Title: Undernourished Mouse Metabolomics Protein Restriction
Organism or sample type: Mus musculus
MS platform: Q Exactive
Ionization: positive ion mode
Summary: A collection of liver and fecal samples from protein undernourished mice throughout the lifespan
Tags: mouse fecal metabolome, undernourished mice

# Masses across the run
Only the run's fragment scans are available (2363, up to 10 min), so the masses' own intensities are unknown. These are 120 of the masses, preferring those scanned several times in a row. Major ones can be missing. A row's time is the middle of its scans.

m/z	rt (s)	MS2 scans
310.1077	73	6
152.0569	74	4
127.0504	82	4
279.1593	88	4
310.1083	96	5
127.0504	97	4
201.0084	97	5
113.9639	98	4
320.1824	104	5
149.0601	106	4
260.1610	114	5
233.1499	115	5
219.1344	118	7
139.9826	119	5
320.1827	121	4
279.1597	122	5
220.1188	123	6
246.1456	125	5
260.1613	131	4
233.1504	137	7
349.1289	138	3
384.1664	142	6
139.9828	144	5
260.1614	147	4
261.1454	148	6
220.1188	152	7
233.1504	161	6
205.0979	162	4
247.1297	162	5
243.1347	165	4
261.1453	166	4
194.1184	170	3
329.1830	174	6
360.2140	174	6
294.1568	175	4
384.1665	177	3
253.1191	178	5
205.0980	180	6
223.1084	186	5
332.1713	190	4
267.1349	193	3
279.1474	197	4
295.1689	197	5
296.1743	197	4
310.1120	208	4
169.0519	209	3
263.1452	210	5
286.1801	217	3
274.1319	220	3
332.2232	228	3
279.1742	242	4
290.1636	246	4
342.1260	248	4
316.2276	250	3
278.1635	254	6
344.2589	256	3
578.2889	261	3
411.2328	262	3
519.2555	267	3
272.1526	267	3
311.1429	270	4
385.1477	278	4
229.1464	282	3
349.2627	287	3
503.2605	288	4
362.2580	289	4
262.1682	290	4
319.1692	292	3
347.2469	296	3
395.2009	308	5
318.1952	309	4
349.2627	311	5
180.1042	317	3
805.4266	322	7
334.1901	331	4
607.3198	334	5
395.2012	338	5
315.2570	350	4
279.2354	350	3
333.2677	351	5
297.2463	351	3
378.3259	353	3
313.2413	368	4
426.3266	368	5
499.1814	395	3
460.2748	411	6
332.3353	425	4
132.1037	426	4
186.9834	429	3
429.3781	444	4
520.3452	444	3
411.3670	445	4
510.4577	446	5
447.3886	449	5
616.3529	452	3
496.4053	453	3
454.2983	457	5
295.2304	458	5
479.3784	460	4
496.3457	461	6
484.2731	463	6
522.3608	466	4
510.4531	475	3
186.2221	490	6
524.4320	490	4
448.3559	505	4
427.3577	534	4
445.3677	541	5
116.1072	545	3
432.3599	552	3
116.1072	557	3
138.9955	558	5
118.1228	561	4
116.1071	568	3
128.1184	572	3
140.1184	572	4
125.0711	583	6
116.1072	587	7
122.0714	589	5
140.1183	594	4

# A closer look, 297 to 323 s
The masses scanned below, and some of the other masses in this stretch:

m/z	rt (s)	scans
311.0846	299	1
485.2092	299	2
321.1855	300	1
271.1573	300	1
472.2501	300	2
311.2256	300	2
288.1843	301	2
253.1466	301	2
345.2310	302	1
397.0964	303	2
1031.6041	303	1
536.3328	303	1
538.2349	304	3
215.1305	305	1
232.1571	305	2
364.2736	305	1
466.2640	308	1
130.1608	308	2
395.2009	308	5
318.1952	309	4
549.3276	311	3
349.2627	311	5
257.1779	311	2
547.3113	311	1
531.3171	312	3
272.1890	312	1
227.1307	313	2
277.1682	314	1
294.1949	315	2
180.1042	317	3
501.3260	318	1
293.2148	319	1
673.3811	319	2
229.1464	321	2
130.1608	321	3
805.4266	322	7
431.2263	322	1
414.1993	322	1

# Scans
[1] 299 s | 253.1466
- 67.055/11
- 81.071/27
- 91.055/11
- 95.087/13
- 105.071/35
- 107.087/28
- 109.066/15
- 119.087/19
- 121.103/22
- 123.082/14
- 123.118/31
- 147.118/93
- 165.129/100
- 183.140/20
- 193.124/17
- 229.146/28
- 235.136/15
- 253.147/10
Ion formula C14H21O4+; adduct and structure open. Some main peaks are unassigned, so the spectrum may be mixed.

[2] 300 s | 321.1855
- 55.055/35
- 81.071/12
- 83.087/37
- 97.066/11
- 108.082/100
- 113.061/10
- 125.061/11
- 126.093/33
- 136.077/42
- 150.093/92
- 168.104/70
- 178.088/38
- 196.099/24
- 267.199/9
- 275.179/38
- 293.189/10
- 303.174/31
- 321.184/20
Precursor loses H2O to 303.174, CO to 293.189, CH2O2 to 275.179. Small ions: 125.061 C7H9O2+, 113.061 C6H9O2+, 108.082 C7H10N+, 97.066 C6H9O+, 83.087 C6H11+, 81.071 C6H9+, 55.055 C4H7+.

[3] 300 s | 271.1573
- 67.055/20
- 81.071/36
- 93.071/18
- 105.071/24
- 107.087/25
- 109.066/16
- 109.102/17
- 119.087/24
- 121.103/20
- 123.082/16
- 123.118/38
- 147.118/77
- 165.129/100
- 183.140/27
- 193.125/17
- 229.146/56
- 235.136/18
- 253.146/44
Candidate ion formulas, none certain: C13H24N2O2P+, score 0.10. Precursor loses H2O to 253.146, 2 H2O to 235.136, C2H2O to 229.146. Small ions: 123.118 C9H15+, 123.082 C8H11O+, 121.103 C9H13+, 119.087 C9H11+, 109.102 C8H13+, 109.066 C7H9O+, 107.087 C8H11+, 105.071 C8H9+, 93.071 C7H9+, 81.071 C6H9+, 67.055 C5H7+.

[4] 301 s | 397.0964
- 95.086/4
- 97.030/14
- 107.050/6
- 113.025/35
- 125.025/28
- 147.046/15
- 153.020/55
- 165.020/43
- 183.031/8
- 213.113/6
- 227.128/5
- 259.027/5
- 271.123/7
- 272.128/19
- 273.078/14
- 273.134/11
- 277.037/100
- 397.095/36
Candidate ion formulas, none certain: C20H18N2O5P+, score 0.16. Small ions: 113.025 C5H5O3+, 107.050 C7H7O+, 97.030 C5H5O2+.

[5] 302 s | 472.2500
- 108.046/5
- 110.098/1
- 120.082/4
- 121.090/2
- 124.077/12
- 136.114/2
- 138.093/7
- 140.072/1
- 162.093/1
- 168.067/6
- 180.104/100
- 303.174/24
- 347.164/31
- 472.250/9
Small ions: 138.093 C8H12NO+, 124.077 C7H10NO+, 108.046 C6H6NO+.

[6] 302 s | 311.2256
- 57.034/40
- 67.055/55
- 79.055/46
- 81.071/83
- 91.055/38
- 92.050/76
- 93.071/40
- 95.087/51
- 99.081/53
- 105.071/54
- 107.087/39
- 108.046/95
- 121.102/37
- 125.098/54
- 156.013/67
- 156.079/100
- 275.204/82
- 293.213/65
Ion formula probably C18H31O4+. (p = 0.72).
Fragment ions: 57.034 = C3H5O+ | 67.055 = C5H7+ | 79.055 = C6H7+ | 81.071 = C6H9+ | 91.055 = C7H7+ | 93.071 = C7H9+ | 95.087 = C7H11+ | 99.081 = C6H11O+ | 105.071 = C8H9+ | 107.087 = C8H11+ | 121.102 = C9H13+ | 293.213 = C18H29O3+ (H2O lost)

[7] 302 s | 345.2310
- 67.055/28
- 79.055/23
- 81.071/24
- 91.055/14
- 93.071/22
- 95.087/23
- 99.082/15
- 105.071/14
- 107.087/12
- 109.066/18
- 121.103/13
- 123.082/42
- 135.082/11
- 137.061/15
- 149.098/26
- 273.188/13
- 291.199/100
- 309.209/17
Ion formula C18H33O6+; adduct and structure open. Another ion of the same compound would help confirm this. (p = 0.98).
Fragment ions: 67.055 = C5H7+ | 79.055 = C6H7+ | 81.071 = C6H9+ | 91.055 = C7H7+ | 93.071 = C7H9+ | 95.087 = C7H11+ | 99.082 = C6H11O+ | 105.071 = C8H9+ | 107.087 = C8H11+ | 109.066 = C7H9O+ | 123.082 = C8H11O+ | 135.082 = C9H11O+ | 137.061 = C8H9O2+ | 149.098 = C10H13O+ | 273.188 = C18H25O2+ | 309.209 = C18H29O4+ (2 H2O lost)

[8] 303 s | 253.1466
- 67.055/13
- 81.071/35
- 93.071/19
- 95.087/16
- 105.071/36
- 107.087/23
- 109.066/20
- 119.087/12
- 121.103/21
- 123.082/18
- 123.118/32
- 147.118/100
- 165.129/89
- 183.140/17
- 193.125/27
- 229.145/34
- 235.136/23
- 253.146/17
Ion formula C14H21O4+; adduct and structure open. (p = 0.99).
Fragment ions: 67.055 = C5H7+ | 81.071 = C6H9+ | 93.071 = C7H9+ | 95.087 = C7H11+ | 105.071 = C8H9+ | 107.087 = C8H11+ | 109.066 = C7H9O+ | 119.087 = C9H11+ | 121.103 = C9H13+ | 123.082 = C8H11O+ | 147.118 = C11H15+ | 253.146 = C14H21O4+ (precursor)

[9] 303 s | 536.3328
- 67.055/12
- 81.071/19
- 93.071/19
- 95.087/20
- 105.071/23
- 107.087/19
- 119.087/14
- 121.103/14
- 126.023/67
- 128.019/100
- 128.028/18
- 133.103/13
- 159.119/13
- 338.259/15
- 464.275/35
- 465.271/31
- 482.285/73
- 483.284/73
Small ions: 121.103 C9H13+, 107.087 C8H11+, 105.071 C8H9+, 95.087 C7H11+, 93.071 C7H9+, 81.071 C6H9+, 67.055 C5H7+.

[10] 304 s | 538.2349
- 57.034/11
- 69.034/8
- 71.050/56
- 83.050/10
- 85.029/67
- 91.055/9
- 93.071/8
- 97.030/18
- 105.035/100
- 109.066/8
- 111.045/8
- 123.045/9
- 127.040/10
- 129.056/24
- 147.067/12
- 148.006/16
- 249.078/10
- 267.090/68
Ion formula C26H36NO11+; adduct and structure open. (p = 1.00).
Fragment ions: 57.034 = C3H5O+ | 69.034 = C4H5O+ | 71.050 = C4H7O+ | 83.050 = C5H7O+ | 85.029 = C4H5O2+ | 91.055 = C7H7+ | 93.071 = C7H9+ | 97.030 = C5H5O2+ | 105.035 = C7H5O+ | 109.066 = C7H9O+ | 111.045 = C6H7O2+ | 123.045 = C7H7O2+ | 127.040 = C6H7O3+ | 129.056 = C6H9O3+

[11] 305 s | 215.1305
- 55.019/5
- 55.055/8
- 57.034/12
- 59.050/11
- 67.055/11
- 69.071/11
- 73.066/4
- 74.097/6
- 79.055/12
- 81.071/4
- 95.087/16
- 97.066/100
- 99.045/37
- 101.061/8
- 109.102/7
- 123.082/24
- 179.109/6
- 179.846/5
Small ions: 123.082 C8H11O+, 109.102 C8H13+, 101.061 C5H9O2+, 99.045 C5H7O2+, 97.066 C6H9O+, 95.087 C7H11+, 79.055 C6H7+, 74.097 C4H12N+, 69.071 C5H9+, 67.055 C5H7+, 59.050 C3H7O+, 57.034 C3H5O+, 55.055 C4H7+.

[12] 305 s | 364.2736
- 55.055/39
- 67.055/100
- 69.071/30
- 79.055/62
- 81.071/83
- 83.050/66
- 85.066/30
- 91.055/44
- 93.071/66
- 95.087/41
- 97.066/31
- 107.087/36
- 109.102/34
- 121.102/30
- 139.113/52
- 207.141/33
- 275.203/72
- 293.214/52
Ion formula probably C18H38NO6+. Another ion of the same compound would help confirm this. (p = 0.83).
Fragment ions: 55.055 = C4H7+ | 67.055 = C5H7+ | 69.071 = C5H9+ | 79.055 = C6H7+ | 81.071 = C6H9+ | 83.050 = C5H7O+ | 85.066 = C5H9O+ | 91.055 = C7H7+ | 93.071 = C7H9+ | 95.087 = C7H11+ | 97.066 = C6H9O+ | 107.087 = C8H11+ | 109.102 = C8H13+ | 121.102 = C9H13+ | 275.203 = C18H27O2+

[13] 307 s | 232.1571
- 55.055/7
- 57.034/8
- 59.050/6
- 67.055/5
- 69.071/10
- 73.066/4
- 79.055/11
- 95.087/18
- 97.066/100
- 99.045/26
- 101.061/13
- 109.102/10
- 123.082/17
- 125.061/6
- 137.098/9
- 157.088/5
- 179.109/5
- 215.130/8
Ion formula probably C11H22NO4+. A better scan would help confirm this. (p = 0.65).
Fragment ions: 55.055 = C4H7+ | 57.034 = C3H5O+ | 59.050 = C3H7O+ | 67.055 = C5H7+ | 69.071 = C5H9+ | 79.055 = C6H7+ | 95.087 = C7H11+ | 97.066 = C6H9O+ | 99.045 = C5H7O2+ | 101.061 = C5H9O2+ | 109.102 = C8H13+ | 123.082 = C8H11O+ | 125.061 = C7H9O2+

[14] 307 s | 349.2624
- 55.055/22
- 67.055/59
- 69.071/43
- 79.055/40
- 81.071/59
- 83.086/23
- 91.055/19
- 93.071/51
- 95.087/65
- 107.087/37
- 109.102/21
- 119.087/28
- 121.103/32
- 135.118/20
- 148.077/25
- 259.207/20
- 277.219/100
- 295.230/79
Ion C18H37O6+, likely [M+H]+ of C18H36O6; structure open. (p = 0.98). Likely class: Fatty Acyls.
Chance of each structure for C18H36O6 [M+H]+: 0.19 9,10,12,13-Tetrahydroxyoctadecanoic acid, CCCCCC(O)C(O)CC(O)C(O)CCCCCCCC(=O)O | 0.05 O=C(O)CCCCCCCC(O)CCC(O)C(O)CCCCCO (in silico) | 0.76 other
Fragment ions: 55.055 = C4H7+ | 67.055 = C5H7+ | 69.071 = C5H9+ | 79.055 = C6H7+ | 81.071 = C6H9+ | 83.086 = C6H11+ | 91.055 = C7H7+ | 93.071 = C7H9+ | 95.087 = C7H11+ | 107.087 = C8H11+ | 109.102 = C8H13+ | 119.087 = C9H11+ | 135.118 = C10H15+ | 259.207 = C18H27O+

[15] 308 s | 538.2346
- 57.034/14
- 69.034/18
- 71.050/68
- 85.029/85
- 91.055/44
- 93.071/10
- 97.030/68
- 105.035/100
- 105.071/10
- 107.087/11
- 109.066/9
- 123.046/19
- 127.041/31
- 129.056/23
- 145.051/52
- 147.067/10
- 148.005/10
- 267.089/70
Ion formula C26H36NO11+; adduct and structure open. (p = 1.00).
Fragment ions: 57.034 = C3H5O+ | 69.034 = C4H5O+ | 71.050 = C4H7O+ | 85.029 = C4H5O2+ | 91.055 = C7H7+ | 93.071 = C7H9+ | 97.030 = C5H5O2+ | 105.035 = C7H5O+ | 105.071 = C8H9+ | 107.087 = C8H11+ | 109.066 = C7H9O+ | 123.046 = C7H7O2+ | 129.056 = C6H9O3+ | 147.067 = C6H11O4+

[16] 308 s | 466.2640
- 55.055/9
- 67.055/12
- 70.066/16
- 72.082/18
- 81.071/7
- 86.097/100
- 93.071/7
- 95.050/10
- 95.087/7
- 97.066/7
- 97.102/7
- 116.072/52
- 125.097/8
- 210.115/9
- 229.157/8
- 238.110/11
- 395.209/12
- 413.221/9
Ion formula probably C25H40NO5S+. Another ion of the same compound would help confirm this. (p = 0.63).
Fragment ions: 55.055 = C4H7+ | 67.055 = C5H7+ | 70.066 = C4H8N+ | 72.082 = C4H10N+ | 81.071 = C6H9+ | 86.097 = C5H12N+ | 93.071 = C7H9+ | 95.050 = C6H7O+ | 95.087 = C7H11+ | 97.066 = C6H9O+ | 97.102 = C7H13+ | 116.072 = C5H10NO2+ | 125.097 = C8H13O+ | 210.115 = C8H20NO3S+ | 229.157 = C16H21O+ | 238.110 = C9H20NO4S+

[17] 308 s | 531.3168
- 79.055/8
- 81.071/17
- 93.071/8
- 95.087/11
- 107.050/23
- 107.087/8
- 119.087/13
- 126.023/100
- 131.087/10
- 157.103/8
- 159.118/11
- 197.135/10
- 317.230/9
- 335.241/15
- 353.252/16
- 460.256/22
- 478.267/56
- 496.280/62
Ion C26H47N2O7S+, likely [M+NH4]+ of C26H43NO7S; structure open. (p = 0.94).
Chance of each structure for C26H43NO7S [M+NH4]+: 0.17 7-oxo-taurodeoxycholate, CC(CCC(=O)NCCS(=O)(=O)O)C1CCC2C3C(=O)CC4CC(O)CCC4(C)C3CC(O)C12C | 0.09 CC(CCC(=O)NCCS(=O)(=O)O)C1CCC2C3C(=O)C(O)C4CC(O)CCC4(C)C3CCC12C (in silico) | 0.74 other
Fragment ions: 79.055 = C6H7+ | 81.071 = C6H9+ | 93.071 = C7H9+ | 95.087 = C7H11+ | 107.050 = C7H7O+ | 107.087 = C8H11+ | 119.087 = C9H11+ | 126.023 = C2H8NO3S+ | 197.135 = C12H21S+ | 460.256 = C26H38NO4S+ | 478.267 = C26H40NO5S+ (2 H2O + NH3 lost)

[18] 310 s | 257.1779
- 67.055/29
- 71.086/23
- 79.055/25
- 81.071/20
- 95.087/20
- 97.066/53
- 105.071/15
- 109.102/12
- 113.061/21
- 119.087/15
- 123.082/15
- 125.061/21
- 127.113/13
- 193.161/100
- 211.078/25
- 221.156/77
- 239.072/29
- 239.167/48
Precursor loses H2O to 239.167, 2 H2O to 221.156, CH2O2 + H2O to 193.161. Small ions: 127.113 C8H15O+, 125.061 C7H9O2+, 123.082 C8H11O+, 113.061 C6H9O2+, 109.102 C8H13+, 97.066 C6H9O+, 95.087 C7H11+, 81.071 C6H9+, 79.055 C6H7+, 71.086 C5H11+, 67.055 C5H7+.

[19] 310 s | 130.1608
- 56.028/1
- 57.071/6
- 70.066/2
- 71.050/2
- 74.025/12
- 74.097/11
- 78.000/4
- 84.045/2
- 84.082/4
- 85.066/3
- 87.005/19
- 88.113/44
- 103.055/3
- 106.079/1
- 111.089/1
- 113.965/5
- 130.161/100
Ion formula C8H20N+; adduct and structure open. (p = 1.00). Likely class: Organonitrogen compounds.
Fragment ions: 57.071 = C4H9+ (C4H11N lost) | 74.097 = C4H12N+ (C4H8 lost) | 88.113 = C5H14N+ (C3H6 lost) | 130.161 = C8H20N+ (precursor)

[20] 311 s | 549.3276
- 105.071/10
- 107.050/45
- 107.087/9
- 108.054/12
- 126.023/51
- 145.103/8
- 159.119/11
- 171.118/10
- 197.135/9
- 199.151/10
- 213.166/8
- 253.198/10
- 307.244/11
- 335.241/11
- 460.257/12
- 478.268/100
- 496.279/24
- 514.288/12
Precursor loses H2O + NH3 to 514.288. Small ions: 107.087 C8H11+, 107.050 C7H7O+, 105.071 C8H9+.

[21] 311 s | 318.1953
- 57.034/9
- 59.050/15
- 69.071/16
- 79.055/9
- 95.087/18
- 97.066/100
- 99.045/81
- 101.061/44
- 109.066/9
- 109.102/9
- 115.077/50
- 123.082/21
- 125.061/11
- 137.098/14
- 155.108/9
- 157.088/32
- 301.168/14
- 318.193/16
Precursor loses NH3 to 301.168. Small ions: 137.098 C9H13O+, 125.061 C7H9O2+, 123.082 C8H11O+, 115.077 C6H11O2+, 109.102 C8H13+, 109.066 C7H9O+, 101.061 C5H9O2+, 99.045 C5H7O2+, 97.066 C6H9O+, 95.087 C7H11+, 79.055 C6H7+, 69.071 C5H9+, 59.050 C3H7O+, 57.034 C3H5O+.

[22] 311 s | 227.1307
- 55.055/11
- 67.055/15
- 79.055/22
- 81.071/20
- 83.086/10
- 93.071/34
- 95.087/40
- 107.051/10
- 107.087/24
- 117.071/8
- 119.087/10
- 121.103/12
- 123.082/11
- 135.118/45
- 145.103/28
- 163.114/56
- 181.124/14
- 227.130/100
Ion formula probably C13H15N4+. Possibly formed in the source. (p = 0.56).
Fragment ions: 55.055 = C4H7+ | 67.055 = C5H7+ | 79.055 = C6H7+ | 81.071 = C6H9+ | 83.086 = C6H11+ | 93.071 = C7H9+ | 95.087 = C7H11+ | 107.087 = C8H11+ | 117.071 = C9H9+ | 119.087 = C9H11+ | 121.103 = C9H13+ | 227.130 = C13H15N4+ (precursor)

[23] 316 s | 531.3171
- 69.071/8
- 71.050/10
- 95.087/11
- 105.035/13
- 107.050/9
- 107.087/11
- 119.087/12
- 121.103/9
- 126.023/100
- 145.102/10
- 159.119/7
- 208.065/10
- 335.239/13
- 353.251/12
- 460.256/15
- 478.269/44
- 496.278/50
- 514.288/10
Ion C26H47N2O7S+, likely [M+NH4]+ of C26H43NO7S; structure open. (p = 0.94). Likely class: Steroids and steroid derivatives.
Chance of each structure for C26H43NO7S [M+NH4]+: 0.17 7-oxo-taurodeoxycholate, CC(CCC(=O)NCCS(=O)(=O)O)C1CCC2C3C(=O)CC4CC(O)CCC4(C)C3CC(O)C12C | 0.09 CC(CCC(=O)NCCS(=O)(=O)O)C1CCC2C3C(=O)C(O)C4CC(O)CCC4(C)C3CCC12C (in silico) | 0.74 other
Fragment ions: 69.071 = C5H9+ | 71.050 = C4H7O+ | 95.087 = C7H11+ | 105.035 = C7H5O+ | 107.050 = C7H7O+ | 107.087 = C8H11+ | 119.087 = C9H11+ | 121.103 = C9H13+ | 126.023 = C2H8NO3S+ | 145.102 = C11H13+ | 208.065 = C7H14NO4S+ | 460.256 = C26H38NO4S+ | 514.288 = C26H44NO7S+ (NH3 lost)

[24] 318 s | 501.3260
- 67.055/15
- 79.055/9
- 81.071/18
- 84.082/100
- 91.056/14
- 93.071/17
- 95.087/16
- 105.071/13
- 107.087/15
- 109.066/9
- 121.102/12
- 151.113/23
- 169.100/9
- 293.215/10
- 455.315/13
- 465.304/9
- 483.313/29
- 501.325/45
Precursor loses H2O to 483.313. Small ions: 151.113 C10H15O+, 121.102 C9H13+, 109.066 C7H9O+, 107.087 C8H11+, 105.071 C8H9+, 95.087 C7H11+, 93.071 C7H9+, 91.056 C7H7+, 84.082 C5H10N+, 81.071 C6H9+, 79.055 C6H7+, 67.055 C5H7+.

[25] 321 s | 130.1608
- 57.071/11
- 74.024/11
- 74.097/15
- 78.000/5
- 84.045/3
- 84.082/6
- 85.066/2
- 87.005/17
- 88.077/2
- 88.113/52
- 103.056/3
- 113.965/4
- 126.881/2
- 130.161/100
Ion formula C8H20N+; adduct and structure open. (p = 1.00). Likely class: Organonitrogen compounds.
Fragment ions: 57.071 = C4H9+ (C4H11N lost) | 74.097 = C4H12N+ (C4H8 lost) | 88.113 = C5H14N+ (C3H6 lost) | 130.161 = C8H20N+ (precursor)

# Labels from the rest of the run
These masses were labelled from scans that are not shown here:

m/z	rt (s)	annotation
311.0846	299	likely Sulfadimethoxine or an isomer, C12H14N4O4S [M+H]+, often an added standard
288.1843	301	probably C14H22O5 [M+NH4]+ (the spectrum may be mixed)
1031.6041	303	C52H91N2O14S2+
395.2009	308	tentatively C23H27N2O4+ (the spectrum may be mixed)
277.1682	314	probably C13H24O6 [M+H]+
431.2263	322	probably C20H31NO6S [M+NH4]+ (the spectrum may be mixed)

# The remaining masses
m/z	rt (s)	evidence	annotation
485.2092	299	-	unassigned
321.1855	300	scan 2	unassigned
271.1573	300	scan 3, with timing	probably [M+H]+ of the molecule that gives 288.1843 (C14H22O5)
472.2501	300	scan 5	unassigned
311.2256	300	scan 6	tentatively C18H31O4+
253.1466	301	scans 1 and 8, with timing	probably [M+H-H2O]+ of the molecule that gives 288.1843 (C14H22O5)
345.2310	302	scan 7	probably C18H33O6+
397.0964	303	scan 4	unassigned
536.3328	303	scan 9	unassigned
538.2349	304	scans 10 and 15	C26H36NO11+
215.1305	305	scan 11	unassigned
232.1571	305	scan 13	tentatively C11H22NO4+
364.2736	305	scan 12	tentatively C18H38NO6+
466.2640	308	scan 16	tentatively C25H40NO5S+
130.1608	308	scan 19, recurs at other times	C8H20N+ (perhaps background, or a peak's tail)
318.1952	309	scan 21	unassigned
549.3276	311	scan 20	unassigned
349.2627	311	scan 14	probably C18H36O6 [M+H]+
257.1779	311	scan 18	unassigned
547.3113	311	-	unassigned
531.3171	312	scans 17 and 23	probably C26H43NO7S [M+NH4]+
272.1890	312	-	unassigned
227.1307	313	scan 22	tentatively C13H15N4+
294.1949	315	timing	probably [M+NH4]+ of the molecule that gives 277.1682 (C13H24O6)
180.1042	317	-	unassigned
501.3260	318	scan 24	unassigned
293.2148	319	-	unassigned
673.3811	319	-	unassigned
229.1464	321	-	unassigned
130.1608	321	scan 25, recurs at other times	C8H20N+ (perhaps background, or a peak's tail)
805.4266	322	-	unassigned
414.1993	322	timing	probably [M+H]+ of the molecule that gives 431.2263 (C20H31NO6S)

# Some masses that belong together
- At 301 s, 3 masses probably come from one molecule, C14H22O5: 288.1843 [M+NH4]+, 271.1573 [M+H]+ and 253.1466 [M+H-H2O]+.
- At 314 s, 2 masses probably come from one molecule, C13H24O6: 277.1682 [M+H]+ and 294.1949 [M+NH4]+.
- At 322 s, 2 masses probably come from one molecule, C20H31NO6S: 431.2263 [M+NH4]+ and 414.1993 [M+H]+.